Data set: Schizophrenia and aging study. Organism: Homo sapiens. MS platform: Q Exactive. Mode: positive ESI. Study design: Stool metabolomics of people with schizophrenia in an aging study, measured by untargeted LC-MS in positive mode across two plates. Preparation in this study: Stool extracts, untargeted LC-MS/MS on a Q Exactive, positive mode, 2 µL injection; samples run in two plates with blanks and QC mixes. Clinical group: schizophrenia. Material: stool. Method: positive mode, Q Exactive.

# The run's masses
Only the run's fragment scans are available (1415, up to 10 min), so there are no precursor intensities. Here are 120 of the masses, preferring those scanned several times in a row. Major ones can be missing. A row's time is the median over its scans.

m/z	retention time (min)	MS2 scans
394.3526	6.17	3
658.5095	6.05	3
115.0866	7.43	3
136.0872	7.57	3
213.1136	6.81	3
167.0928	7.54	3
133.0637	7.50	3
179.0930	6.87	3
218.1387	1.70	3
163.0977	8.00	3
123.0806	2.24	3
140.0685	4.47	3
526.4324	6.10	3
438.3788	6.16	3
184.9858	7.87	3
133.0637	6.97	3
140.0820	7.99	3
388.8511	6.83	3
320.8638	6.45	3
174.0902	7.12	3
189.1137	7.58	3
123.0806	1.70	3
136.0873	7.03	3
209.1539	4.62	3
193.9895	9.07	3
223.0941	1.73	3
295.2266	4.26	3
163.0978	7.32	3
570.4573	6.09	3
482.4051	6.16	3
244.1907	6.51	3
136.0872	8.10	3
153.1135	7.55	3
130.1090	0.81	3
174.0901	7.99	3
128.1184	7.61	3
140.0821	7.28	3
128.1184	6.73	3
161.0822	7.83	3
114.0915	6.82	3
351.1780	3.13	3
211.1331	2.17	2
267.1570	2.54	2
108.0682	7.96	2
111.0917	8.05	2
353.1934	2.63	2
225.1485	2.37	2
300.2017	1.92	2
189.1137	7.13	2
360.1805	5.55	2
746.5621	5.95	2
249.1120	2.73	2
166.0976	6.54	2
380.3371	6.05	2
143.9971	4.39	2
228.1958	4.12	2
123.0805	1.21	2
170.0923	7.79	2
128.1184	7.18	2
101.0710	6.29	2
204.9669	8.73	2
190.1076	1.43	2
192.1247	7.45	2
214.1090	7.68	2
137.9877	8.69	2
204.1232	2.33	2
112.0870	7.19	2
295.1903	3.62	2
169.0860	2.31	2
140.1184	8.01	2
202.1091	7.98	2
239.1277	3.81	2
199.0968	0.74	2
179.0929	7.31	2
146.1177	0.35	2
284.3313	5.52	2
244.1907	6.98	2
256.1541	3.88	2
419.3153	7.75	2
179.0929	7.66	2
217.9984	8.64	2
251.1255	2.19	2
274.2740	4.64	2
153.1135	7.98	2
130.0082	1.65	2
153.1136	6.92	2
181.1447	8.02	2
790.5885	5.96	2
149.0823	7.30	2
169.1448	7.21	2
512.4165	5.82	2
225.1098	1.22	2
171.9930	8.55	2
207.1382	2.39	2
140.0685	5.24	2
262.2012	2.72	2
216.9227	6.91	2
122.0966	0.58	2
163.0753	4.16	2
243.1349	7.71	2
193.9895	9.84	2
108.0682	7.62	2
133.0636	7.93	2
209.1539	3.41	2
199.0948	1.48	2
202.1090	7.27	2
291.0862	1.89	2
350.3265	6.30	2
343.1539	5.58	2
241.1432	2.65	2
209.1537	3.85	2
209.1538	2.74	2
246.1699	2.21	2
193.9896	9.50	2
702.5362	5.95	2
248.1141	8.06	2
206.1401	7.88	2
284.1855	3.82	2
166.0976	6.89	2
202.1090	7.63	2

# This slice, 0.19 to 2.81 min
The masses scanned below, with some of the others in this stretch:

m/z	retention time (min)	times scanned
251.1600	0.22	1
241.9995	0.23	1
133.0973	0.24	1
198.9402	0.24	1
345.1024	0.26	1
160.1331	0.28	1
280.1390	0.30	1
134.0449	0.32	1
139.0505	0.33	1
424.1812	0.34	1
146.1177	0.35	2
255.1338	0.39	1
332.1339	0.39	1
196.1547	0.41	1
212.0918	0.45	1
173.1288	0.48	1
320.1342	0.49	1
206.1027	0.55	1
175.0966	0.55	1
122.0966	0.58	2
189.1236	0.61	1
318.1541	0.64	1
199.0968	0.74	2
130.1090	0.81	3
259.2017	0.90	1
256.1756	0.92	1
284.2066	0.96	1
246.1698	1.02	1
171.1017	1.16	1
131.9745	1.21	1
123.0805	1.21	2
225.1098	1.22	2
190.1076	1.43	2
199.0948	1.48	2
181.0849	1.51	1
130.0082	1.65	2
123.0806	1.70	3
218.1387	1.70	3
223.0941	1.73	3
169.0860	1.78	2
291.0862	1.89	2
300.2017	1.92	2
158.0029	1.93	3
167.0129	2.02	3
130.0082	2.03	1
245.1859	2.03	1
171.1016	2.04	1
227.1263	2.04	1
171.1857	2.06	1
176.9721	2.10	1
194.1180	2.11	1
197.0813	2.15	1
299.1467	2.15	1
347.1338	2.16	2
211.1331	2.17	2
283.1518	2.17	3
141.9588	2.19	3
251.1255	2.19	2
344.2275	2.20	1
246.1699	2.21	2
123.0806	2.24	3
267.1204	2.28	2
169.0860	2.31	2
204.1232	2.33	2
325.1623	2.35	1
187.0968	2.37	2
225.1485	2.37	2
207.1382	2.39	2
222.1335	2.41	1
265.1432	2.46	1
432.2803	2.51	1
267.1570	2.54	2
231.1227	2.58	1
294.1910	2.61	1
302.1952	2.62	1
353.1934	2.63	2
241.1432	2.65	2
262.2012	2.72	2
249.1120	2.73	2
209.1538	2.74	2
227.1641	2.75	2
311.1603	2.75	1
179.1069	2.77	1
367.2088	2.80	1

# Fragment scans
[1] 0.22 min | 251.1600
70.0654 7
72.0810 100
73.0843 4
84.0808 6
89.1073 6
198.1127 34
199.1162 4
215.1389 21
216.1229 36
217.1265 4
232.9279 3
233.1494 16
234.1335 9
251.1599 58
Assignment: Likely formula C10H22N2O5 ([M+H]+, ion C10H23N2O5+).
Assigned peaks: 70.0654: C4H8N+ loss of C6H15NO5; 72.0810: C4H10N+ loss of C6H13NO5; 84.0808: C5H10N+ loss of C5H13NO5; 89.1073: C4H13N2+ loss of C6H10O5; 198.1127: C10H16NO3+ loss of 2 H2O + NH3; 215.1389: C10H19N2O3+ loss of 2 H2O; 216.1229: C10H18NO4+ loss of H2O + NH3; 233.1494: C10H21N2O4+ loss of H2O; 234.1335: C10H20NO5+ loss of NH3; 251.1599: C10H23N2O5+ precursor
Ranked candidates for C10H22N2O5 [M+H]+: NCCCCNCC(=O)C(O)C(O)C(O)CO (in silico) 0.05; NCCCCNC1C(O)OC(CO)C(O)C1O (in silico) 0.04; NCCCCNCC1(O)OC(CO)C(O)C1O (in silico) 0.04; NCCCCNC(C=O)C(O)C(O)C(O)CO (in silico) 0.03; none of these 0.84

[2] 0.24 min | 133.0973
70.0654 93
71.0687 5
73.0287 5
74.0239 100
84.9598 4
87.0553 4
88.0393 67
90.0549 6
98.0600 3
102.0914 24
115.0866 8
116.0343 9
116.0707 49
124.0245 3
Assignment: Composition C5H13N2O2+; not identified further. Likely class: Carboxylic acids and derivatives. A better scan would help confirm this.
Assigned peaks: 70.0654: C4H8N+ loss of CH5NO2; 73.0287: C3H5O2+ loss of C2H8N2; 74.0239: C2H4NO2+ loss of C3H9N; 87.0553: C3H7N2O+ loss of C2H6O; 88.0393: C3H6NO2+ loss of C2H7N; 90.0549: C3H8NO2+ loss of C2H5N; 115.0866: C5H11N2O+ loss of H2O; 116.0707: C5H10NO2+ loss of NH3

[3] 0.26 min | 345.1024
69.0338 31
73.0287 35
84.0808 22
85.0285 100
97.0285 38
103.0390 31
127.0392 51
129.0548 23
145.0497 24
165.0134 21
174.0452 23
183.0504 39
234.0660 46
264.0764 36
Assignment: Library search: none. Formula: undetermined. Mass differences fit C6H10O5 to 183.0504. Small ions: 145.0497 C6H9O4+, 129.0548 C6H9O3+, 127.0392 C6H7O3+, 103.0390 C4H7O3+, 97.0285 C5H5O2+, 85.0285 C4H5O2+, 84.0808 C5H10N+, 73.0287 C3H5O2+, 69.0338 C4H5O+.

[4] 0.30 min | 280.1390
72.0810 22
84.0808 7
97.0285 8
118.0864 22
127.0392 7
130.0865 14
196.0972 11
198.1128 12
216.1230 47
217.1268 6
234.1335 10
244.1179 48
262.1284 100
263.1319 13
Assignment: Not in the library, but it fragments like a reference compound (CC(C)(C)C(N)C(=O)OCC(=O)C(O)C(O)C(O)CO) offset by -14.0157 = -CH2. Ion C11H22NO7+, neutral C11H21NO7. The link is tentative.
Assigned peaks: 72.0810: C4H10N+; 84.0808: C5H10N+ loss of C6H12O7; 97.0285: C5H5O2+; 118.0864: C5H12NO2+ loss of C6H10O5; 130.0865: C6H12NO2+ loss of C5H10O5; 196.0972: C10H14NO3+; 198.1128: C10H16NO3+; 216.1230: C10H18NO4+ loss of CH2O2 + H2O; 234.1335: C10H20NO5+ loss of CH2O2; 244.1179: C11H18NO5+ loss of 2 H2O; 262.1284: C11H20NO6+ loss of H2O

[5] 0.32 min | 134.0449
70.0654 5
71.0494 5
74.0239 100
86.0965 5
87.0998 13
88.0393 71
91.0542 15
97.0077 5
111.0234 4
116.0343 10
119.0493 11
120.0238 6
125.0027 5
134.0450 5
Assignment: Aspartic acid, NC(CC(=O)O)C(=O)O; C4H7NO4, [M+H]+. No standard was run. Likely class: Carboxylic acids and derivatives.
Assigned peaks: 74.0239: C2H4NO2+ loss of C2H4O2; 88.0393: C3H6NO2+ loss of CH2O2; 116.0343: C4H6NO3+ loss of H2O; 134.0450: C4H8NO4+ precursor
Ranked candidates for C4H7NO4 [M+H]+: Aspartic acid, NC(CC(=O)O)C(=O)O 0.94; none of these 0.06

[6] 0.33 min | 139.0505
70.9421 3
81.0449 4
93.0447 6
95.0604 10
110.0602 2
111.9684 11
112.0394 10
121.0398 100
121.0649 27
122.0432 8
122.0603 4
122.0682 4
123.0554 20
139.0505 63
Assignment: Likely formula C6H6N2O2 ([M+H]+, ion C6H7N2O2+).
Assigned peaks: 93.0447: C5H5N2+ loss of CH2O2; 95.0604: C5H7N2+ loss of CO2; 112.0394: C5H6NO2+ loss of HCN; 121.0398: C6H5N2O+ loss of H2O; 139.0505: C6H7N2O2+ precursor
Ranked candidates for C6H6N2O2 [M+H]+: Urocanic acid, O=C(O)C=Cc1cnc[nH]1 0.34; none of these 0.66

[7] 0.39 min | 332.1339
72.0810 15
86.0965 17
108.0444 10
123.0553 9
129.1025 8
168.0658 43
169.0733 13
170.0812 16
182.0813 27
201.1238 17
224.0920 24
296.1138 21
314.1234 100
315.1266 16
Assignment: Likely formula C14H21NO8 ([M+H]+, ion C14H22NO8+).
Assigned peaks: 72.0810: C4H10N+; 86.0965: C5H12N+; 108.0444: C6H6NO+; 168.0658: C8H10NO3+ loss of C6H12O5; 169.0733: C8H11NO3+•; 170.0812: C8H12NO3+ loss of C6H10O5; 182.0813: C9H12NO3+ loss of C5H10O5; 224.0920: C11H14NO4+ loss of C3H8O4; 296.1138: C14H18NO6+ loss of 2 H2O; 314.1234: C14H20NO7+ loss of H2O

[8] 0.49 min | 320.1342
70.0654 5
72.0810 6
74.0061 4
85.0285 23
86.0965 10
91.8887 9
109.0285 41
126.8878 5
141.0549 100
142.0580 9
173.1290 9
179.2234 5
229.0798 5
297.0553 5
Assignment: Likely formula C13H18O8 ([M+NH4]+, ion C13H22NO8+). Likely class: Organooxygen compounds.
Assigned peaks: 85.0285: C4H5O2+; 109.0285: C6H5O2+; 141.0549: C7H9O3+ loss of C6H13NO5
Ranked candidates for C13H18O8 [M+NH4]+: COc1c(O)cccc1OC1OC(CO)C(O)C(O)C1O 0.06; Methoxybenzenediol + O-Hex, COc1cc(O)ccc1OC1OC(CO)C(O)C(O)C1O 0.05; COc1ccc(O)c(OC2OC(CO)C(O)C(O)C2O)c1 0.03; none of these 0.86

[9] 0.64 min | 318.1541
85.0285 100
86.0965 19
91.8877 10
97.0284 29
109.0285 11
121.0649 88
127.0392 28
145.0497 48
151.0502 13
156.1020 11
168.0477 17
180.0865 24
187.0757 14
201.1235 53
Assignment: Composition C14H24NO7+; not identified further.
Assigned peaks: 85.0285: C4H5O2+; 97.0284: C5H5O2+; 109.0285: C6H5O2+; 121.0649: C8H9O+ loss of C6H15NO6; 127.0392: C6H7O3+ loss of C8H17NO4; 145.0497: C6H9O4+ loss of C8H15NO3; 156.1020: C8H14NO2+ loss of C6H10O5; 180.0865: C6H14NO5+ loss of C8H10O2; 187.0757: C12H11O2+

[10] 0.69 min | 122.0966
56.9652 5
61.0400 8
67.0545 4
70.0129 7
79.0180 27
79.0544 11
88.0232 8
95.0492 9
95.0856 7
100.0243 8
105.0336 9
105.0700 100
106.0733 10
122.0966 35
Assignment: Composition C8H12N+; not identified further.
Assigned peaks: 79.0544: C6H7+ loss of C2H5N; 95.0856: C7H11+ loss of HCN; 105.0700: C8H9+ loss of NH3; 122.0966: C8H12N+ precursor

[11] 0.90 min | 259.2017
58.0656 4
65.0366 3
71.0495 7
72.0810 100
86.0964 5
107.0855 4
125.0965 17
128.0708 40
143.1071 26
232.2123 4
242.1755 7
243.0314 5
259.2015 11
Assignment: Likely formula C13H26N2O3 ([M+H]+, ion C13H27N2O3+).
Assigned peaks: 71.0495: C4H7O+ loss of C9H20N2O2; 72.0810: C4H10N+ loss of C9H17NO3; 86.0964: C5H12N+ loss of C8H15NO3; 107.0855: C8H11+; 125.0965: C8H13O+ loss of C5H14N2O2; 128.0708: C6H10NO2+ loss of C7H17NO; 143.1071: C8H15O2+ loss of C5H12N2O; 242.1755: C13H24NO3+ loss of NH3; 259.2015: C13H27N2O3+ precursor
Ranked candidates for C13H26N2O3 [M+H]+: NCCCCNC(=O)CCCCCCCC(=O)O (in silico) 0.15; none of these 0.85

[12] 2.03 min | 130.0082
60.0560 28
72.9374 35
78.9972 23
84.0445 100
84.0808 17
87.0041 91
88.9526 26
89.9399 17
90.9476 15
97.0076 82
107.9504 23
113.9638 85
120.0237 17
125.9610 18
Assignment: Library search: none. Formula: undetermined.

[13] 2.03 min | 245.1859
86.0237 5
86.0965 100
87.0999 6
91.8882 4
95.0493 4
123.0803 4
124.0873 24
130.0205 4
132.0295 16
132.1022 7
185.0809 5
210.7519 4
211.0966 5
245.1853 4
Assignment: [M+H]+ of C12H24N2O3; probably Leucylleucine, CC(C)CC(N)C(=O)NC(CC(C)C)C(=O)O or a near isomer. Likely class: Carboxylic acids and derivatives.
Assigned peaks: 86.0237: C3H4NO2+ loss of C9H21NO; 86.0965: C5H12N+ loss of C7H13NO3; 95.0493: C6H7O+; 123.0803: C8H11O+; 132.1022: C6H14NO2+ loss of C6H11NO; 245.1853: C12H25N2O3+ precursor
Ranked candidates for C12H24N2O3 [M+H]+: Leucylleucine, CC(C)CC(N)C(=O)NC(CC(C)C)C(=O)O 0.50; H-Leu-Ile-OH, CCC(C)C(NC(=O)C(N)CC(C)C)C(=O)O 0.05; H-Ile-Leu-OH, CCC(C)C(N)C(=O)NC(CC(C)C)C(=O)O 0.04; Isoleucylisoleucine, CCC(C)C(N)C(=O)NC(C(=O)O)C(C)CC 0.03; none of these 0.38

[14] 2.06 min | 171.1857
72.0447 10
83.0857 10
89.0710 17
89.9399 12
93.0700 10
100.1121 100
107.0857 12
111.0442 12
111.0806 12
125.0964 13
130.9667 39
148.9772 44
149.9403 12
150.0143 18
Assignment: Likely formula C10H22N2 ([M+H]+, ion C10H23N2+). Some main peaks are unassigned, so the spectrum may be mixed.

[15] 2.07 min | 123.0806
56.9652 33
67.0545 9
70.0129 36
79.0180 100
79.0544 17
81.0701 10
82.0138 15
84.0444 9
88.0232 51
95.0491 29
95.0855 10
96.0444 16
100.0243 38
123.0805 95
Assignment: Likely formula C8H10O ([M+H]+, ion C8H11O+).

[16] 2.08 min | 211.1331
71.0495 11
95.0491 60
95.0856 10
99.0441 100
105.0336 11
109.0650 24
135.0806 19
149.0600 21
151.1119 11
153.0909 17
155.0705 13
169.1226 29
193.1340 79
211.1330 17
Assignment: Likely formula C12H18O3 ([M+H]+, ion C12H19O3+).
Assigned peaks: 71.0495: C4H7O+ loss of C8H12O2; 95.0491: C6H7O+ loss of C6H12O2; 95.0856: C7H11+ loss of C5H8O3; 99.0441: C5H7O2+ loss of C7H12O; 105.0336: C7H5O+; 109.0650: C7H9O+ loss of C5H10O2; 135.0806: C9H11O+ loss of C3H8O2; 149.0600: C9H9O2+; 151.1119: C10H15O+ loss of C2H4O2; 153.0909: C9H13O2+ loss of C3H6O; 155.0705: C8H11O3+ loss of C4H8; 169.1226: C10H17O2+ loss of C2H2O; 211.1330: C12H19O3+ precursor

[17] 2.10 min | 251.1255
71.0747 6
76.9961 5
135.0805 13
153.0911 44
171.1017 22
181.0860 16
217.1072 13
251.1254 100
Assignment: Likely formula C12H20O4 ([M+Na]+, ion C12H20NaO4+). Another ion of the same compound would help confirm this.
Assigned peaks: 135.0805: C9H11O+; 153.0911: C9H13O2+ loss of C3H7NaO2; 171.1017: C9H15O3+ loss of C3H5NaO; 181.0860: C10H13O3+; 251.1254: C12H20NaO4+ precursor

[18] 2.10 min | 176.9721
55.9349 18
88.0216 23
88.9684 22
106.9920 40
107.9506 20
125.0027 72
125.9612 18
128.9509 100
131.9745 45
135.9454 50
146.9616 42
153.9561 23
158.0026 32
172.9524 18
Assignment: Reads as inorganic or metal-containing ion.

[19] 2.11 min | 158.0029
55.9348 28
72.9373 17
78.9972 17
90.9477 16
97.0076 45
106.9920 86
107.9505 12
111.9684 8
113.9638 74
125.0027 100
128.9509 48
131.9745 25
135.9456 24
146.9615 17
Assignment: Likely iron adduct ion: FeC5H10O2+. A better scan would help confirm this.

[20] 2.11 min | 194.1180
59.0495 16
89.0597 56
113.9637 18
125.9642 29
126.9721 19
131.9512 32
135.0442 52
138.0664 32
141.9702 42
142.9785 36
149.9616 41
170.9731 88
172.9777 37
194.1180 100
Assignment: Ion formula probably C11H16NO2+. This spectrum alone may not be enough to confirm it. Some main peaks are unassigned, so the spectrum may be mixed.

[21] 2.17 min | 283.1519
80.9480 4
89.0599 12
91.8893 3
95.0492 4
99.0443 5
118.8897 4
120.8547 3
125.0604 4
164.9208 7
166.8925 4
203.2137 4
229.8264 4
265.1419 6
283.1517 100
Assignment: Ion formula probably C13H24NaO5+. A better scan would help confirm this.

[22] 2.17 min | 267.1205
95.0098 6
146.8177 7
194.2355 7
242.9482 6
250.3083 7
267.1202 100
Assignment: Ion formula probably C12H20NaO5+. A better scan would help confirm this.

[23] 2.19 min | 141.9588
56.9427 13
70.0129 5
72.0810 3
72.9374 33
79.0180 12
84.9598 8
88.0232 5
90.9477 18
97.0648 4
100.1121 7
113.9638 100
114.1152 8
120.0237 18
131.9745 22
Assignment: Reads as inorganic or metal-containing ion.

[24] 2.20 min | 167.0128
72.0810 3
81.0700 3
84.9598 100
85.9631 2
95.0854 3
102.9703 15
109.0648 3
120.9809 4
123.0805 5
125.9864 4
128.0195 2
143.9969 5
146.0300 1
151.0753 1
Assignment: Reads as inorganic or metal-containing ion.

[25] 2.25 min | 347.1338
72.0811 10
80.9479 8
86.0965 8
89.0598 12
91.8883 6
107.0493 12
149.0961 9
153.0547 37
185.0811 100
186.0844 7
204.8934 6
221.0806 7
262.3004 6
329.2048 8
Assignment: Likely formula C15H22O9 ([M+H]+, ion C15H23O9+).
Assigned peaks: 89.0598: C4H9O2+; 107.0493: C7H7O+; 149.0961: C10H13O+ loss of C5H10O8; 153.0547: C8H9O3+ loss of C7H14O6; 185.0811: C9H13O4+ loss of C6H10O5; 221.0806: C12H13O4+

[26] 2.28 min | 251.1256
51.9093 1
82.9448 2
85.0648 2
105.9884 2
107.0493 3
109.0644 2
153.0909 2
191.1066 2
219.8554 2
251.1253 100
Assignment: Ion formula probably C12H20NaO4+.
Assigned peaks: 85.0648: C5H9O+ loss of C7H11NaO3; 107.0493: C7H7O+; 109.0644: C7H9O+ loss of C5H11NaO3; 153.0909: C9H13O2+ loss of C3H7NaO2; 191.1066: C12H15O2+; 251.1253: C12H20NaO4+ precursor
Ranked candidates for C12H20O4 [M+Na]+: methyl 3-(1,4-dioxaspiro[4.5]decan-6-yl)propanoate, COC(=O)CCC1CCCCC12OCCO2 0.20; none of these 0.80

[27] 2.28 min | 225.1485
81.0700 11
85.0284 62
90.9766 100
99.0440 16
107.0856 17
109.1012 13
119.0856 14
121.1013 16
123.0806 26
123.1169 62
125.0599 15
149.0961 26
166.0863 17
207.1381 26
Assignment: Likely formula C13H20O3 ([M+H]+, ion C13H21O3+).
Assigned peaks: 81.0700: C6H9+ loss of C7H12O3; 85.0284: C4H5O2+ loss of C9H16O; 99.0440: C5H7O2+ loss of C8H14O; 107.0856: C8H11+ loss of C5H10O3; 109.1012: C8H13+ loss of C5H8O3; 119.0856: C9H11+ loss of C4H10O3; 121.1013: C9H13+ loss of C4H8O3; 123.0806: C8H11O+ loss of C5H10O2; 123.1169: C9H15+ loss of C4H6O3; 125.0599: C7H9O2+ loss of C6H12O; 149.0961: C10H13O+ loss of C3H8O2; 207.1381: C13H19O2+ loss of H2O

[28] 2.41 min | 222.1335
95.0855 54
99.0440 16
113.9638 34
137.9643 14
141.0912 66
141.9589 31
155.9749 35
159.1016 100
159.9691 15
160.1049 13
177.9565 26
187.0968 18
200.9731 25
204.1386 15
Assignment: Likely formula C9H16O5 ([M+NH4]+, ion C9H20NO5+).
Assigned peaks: 95.0855: C7H11+; 99.0440: C5H7O2+; 141.0912: C8H13O2+; 159.1016: C8H15O3+ loss of CH5NO2; 187.0968: C9H15O4+ loss of H2O + NH3

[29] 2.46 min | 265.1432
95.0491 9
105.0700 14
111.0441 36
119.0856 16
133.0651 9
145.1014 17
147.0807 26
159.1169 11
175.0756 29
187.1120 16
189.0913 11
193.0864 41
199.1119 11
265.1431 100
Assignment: Composition C15H21O4+; not identified further.
Assigned peaks: 95.0491: C6H7O+ loss of C9H14O3; 105.0700: C8H9+ loss of C7H12O4; 111.0441: C6H7O2+ loss of C9H14O2; 119.0856: C9H11+ loss of C6H10O4; 133.0651: C9H9O+ loss of C6H12O3; 145.1014: C11H13+ loss of C4H8O4; 147.0807: C10H11O+ loss of C5H10O3; 159.1169: C12H15+ loss of C3H6O4; 175.0756: C11H11O2+ loss of C4H10O2; 187.1120: C13H15O+ loss of C2H6O3; 189.0913: C12H13O2+ loss of C3H8O2; 193.0864: C11H13O3+ loss of C4H8O; 199.1119: C14H15O+; 265.1431: C15H21O4+ precursor

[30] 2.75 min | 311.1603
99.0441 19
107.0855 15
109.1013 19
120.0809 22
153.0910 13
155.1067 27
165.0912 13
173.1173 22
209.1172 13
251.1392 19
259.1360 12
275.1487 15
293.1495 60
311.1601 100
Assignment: Level 4: C15H22N2O5 | [M+H]+.
Assigned peaks: 99.0441: C5H7O2+; 107.0855: C8H11+; 109.1013: C8H13+; 120.0809: C8H10N+ loss of C7H13NO5; 153.0910: C9H13O2+ loss of C6H10N2O3; 155.1067: C9H15O2+ loss of C6H8N2O3; 165.0912: C10H13O2+ loss of C5H10N2O3; 173.1173: C9H17O3+ loss of C6H6N2O2; 209.1172: C12H17O3+ loss of C3H6N2O2; 251.1392: C13H19N2O3+ loss of C2H4O2; 293.1495: C15H21N2O4+ loss of H2O; 311.1601: C15H23N2O5+ precursor

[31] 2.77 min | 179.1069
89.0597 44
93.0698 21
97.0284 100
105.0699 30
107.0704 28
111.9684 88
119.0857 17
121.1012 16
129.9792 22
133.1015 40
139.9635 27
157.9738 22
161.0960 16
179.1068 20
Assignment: Composition C11H15O2+; not identified further.
Assigned peaks: 93.0698: C7H9+ loss of C4H6O2; 97.0284: C5H5O2+ loss of C6H10; 105.0699: C8H9+ loss of C3H6O2; 119.0857: C9H11+ loss of C2H4O2; 121.1012: C9H13+ loss of C2H2O2; 133.1015: C10H13+ loss of CH2O2; 161.0960: C11H13O+ loss of H2O; 179.1068: C11H15O2+ precursor

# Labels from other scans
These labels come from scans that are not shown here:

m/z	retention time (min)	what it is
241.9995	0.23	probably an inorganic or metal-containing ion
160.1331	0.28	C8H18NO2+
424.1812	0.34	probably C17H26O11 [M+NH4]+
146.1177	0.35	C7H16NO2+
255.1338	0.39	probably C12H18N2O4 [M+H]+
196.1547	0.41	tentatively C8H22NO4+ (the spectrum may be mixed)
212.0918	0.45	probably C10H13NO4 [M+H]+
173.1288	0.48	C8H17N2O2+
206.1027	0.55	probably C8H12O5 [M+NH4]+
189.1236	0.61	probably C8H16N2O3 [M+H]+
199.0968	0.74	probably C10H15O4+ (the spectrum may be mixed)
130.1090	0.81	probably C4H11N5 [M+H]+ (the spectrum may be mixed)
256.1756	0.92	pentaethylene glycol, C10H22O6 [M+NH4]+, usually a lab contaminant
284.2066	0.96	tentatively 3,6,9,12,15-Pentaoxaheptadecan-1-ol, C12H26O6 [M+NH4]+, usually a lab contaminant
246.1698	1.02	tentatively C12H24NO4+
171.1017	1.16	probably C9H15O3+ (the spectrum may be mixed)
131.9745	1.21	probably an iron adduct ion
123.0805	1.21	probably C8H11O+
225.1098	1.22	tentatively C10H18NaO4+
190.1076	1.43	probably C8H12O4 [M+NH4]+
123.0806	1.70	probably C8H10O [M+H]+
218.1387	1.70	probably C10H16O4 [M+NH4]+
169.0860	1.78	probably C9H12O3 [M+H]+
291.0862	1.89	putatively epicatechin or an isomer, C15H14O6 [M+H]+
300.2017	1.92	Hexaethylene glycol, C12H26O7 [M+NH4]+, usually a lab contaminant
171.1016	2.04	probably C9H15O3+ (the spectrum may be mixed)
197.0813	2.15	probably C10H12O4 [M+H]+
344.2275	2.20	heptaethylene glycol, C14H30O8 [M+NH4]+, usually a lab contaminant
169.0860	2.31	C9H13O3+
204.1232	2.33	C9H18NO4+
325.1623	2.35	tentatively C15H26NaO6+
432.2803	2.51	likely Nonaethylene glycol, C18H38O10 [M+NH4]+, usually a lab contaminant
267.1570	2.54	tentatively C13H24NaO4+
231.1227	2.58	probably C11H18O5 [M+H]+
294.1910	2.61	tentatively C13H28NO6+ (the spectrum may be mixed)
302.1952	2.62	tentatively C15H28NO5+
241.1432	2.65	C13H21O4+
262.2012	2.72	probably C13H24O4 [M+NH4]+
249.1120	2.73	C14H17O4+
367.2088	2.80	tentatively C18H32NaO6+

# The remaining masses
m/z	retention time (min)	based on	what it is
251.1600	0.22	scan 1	probably C10H22N2O5 [M+H]+
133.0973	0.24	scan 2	probably C5H13N2O2+
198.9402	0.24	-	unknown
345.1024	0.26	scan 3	unknown
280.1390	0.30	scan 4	C11H22NO7+
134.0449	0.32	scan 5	Aspartic acid, C4H7NO4 [M+H]+
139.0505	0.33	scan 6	probably C6H6N2O2 [M+H]+
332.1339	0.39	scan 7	probably C14H21NO8 [M+H]+
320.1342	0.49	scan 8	probably C13H18O8 [M+NH4]+
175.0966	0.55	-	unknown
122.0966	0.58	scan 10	C8H12N+
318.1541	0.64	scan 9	C14H24NO7+
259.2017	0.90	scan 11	probably C13H26N2O3 [M+H]+
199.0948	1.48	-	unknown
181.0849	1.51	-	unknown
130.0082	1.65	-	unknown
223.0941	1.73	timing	probably [M+Na]+ of the molecule that gives 218.1387 (C10H16O4)
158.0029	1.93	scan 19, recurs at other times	probably an iron adduct ion (perhaps background, or a peak's tail)
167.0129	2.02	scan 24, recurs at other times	probably an inorganic or metal-containing ion (perhaps background, or a peak's tail)
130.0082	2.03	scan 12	unknown
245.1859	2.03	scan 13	likely Leucylleucine or an isomer, C12H24N2O3 [M+H]+
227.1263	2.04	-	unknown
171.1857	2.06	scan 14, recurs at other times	probably C10H22N2 [M+H]+ (the spectrum may be mixed) (perhaps background, or a peak's tail)
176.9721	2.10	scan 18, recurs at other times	probably an inorganic or metal-containing ion (perhaps background, or a peak's tail)
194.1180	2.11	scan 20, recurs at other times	tentatively C11H16NO2+ (the spectrum may be mixed) (perhaps background, or a peak's tail)
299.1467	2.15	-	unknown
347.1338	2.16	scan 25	probably C15H22O9 [M+H]+
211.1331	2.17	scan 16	probably C12H18O3 [M+H]+
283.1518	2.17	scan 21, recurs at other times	tentatively C13H24NaO5+ (perhaps background, or a peak's tail)
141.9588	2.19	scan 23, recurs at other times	probably an inorganic or metal-containing ion (perhaps background, or a peak's tail)
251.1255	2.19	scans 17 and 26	probably C12H20O4 [M+Na]+
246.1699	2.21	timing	probably [M+NH4]+ of the molecule that gives 251.1255 (C12H20O4)
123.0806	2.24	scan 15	probably C8H10O [M+H]+
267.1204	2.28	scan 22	tentatively C12H20NaO5+
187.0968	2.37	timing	probably [M+H-H2O]+ of the molecule that gives 222.1335 (C9H16O5)
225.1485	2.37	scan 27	probably C13H20O3 [M+H]+
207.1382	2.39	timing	probably [M+H-H2O]+ of the molecule that gives 225.1485 (C13H20O3)
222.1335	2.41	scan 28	probably C9H16O5 [M+NH4]+
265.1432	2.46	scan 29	C15H21O4+
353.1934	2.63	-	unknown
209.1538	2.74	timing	probably [M+H-2H2O]+ of the molecule that gives 262.2012 (C13H24O4)
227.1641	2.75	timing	probably [M+H-H2O]+ of the molecule that gives 262.2012 (C13H24O4)
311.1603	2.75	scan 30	probably C15H22N2O5 [M+H]+
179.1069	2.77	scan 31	C11H15O2+

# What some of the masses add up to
- At 1.70 min, 2 masses probably come from one molecule, C10H16O4: 218.1387 [M+NH4]+ and 223.0941 [M+Na]+.
- At 2.19 min, 2 masses probably come from one molecule, C12H20O4: 251.1255 [M+Na]+ and 246.1699 [M+NH4]+.
- At 2.37 min, 2 masses probably come from one molecule, C13H20O3: 225.1485 [M+H]+ and 207.1382 [M+H-H2O]+.
- At 2.41 min, 2 masses probably come from one molecule, C9H16O5: 222.1335 [M+NH4]+ and 187.0968 [M+H-H2O]+.
- At 2.72 min, 3 masses probably come from one molecule, C13H24O4: 262.2012 [M+NH4]+, 227.1641 [M+H-H2O]+ and 209.1538 [M+H-2H2O]+.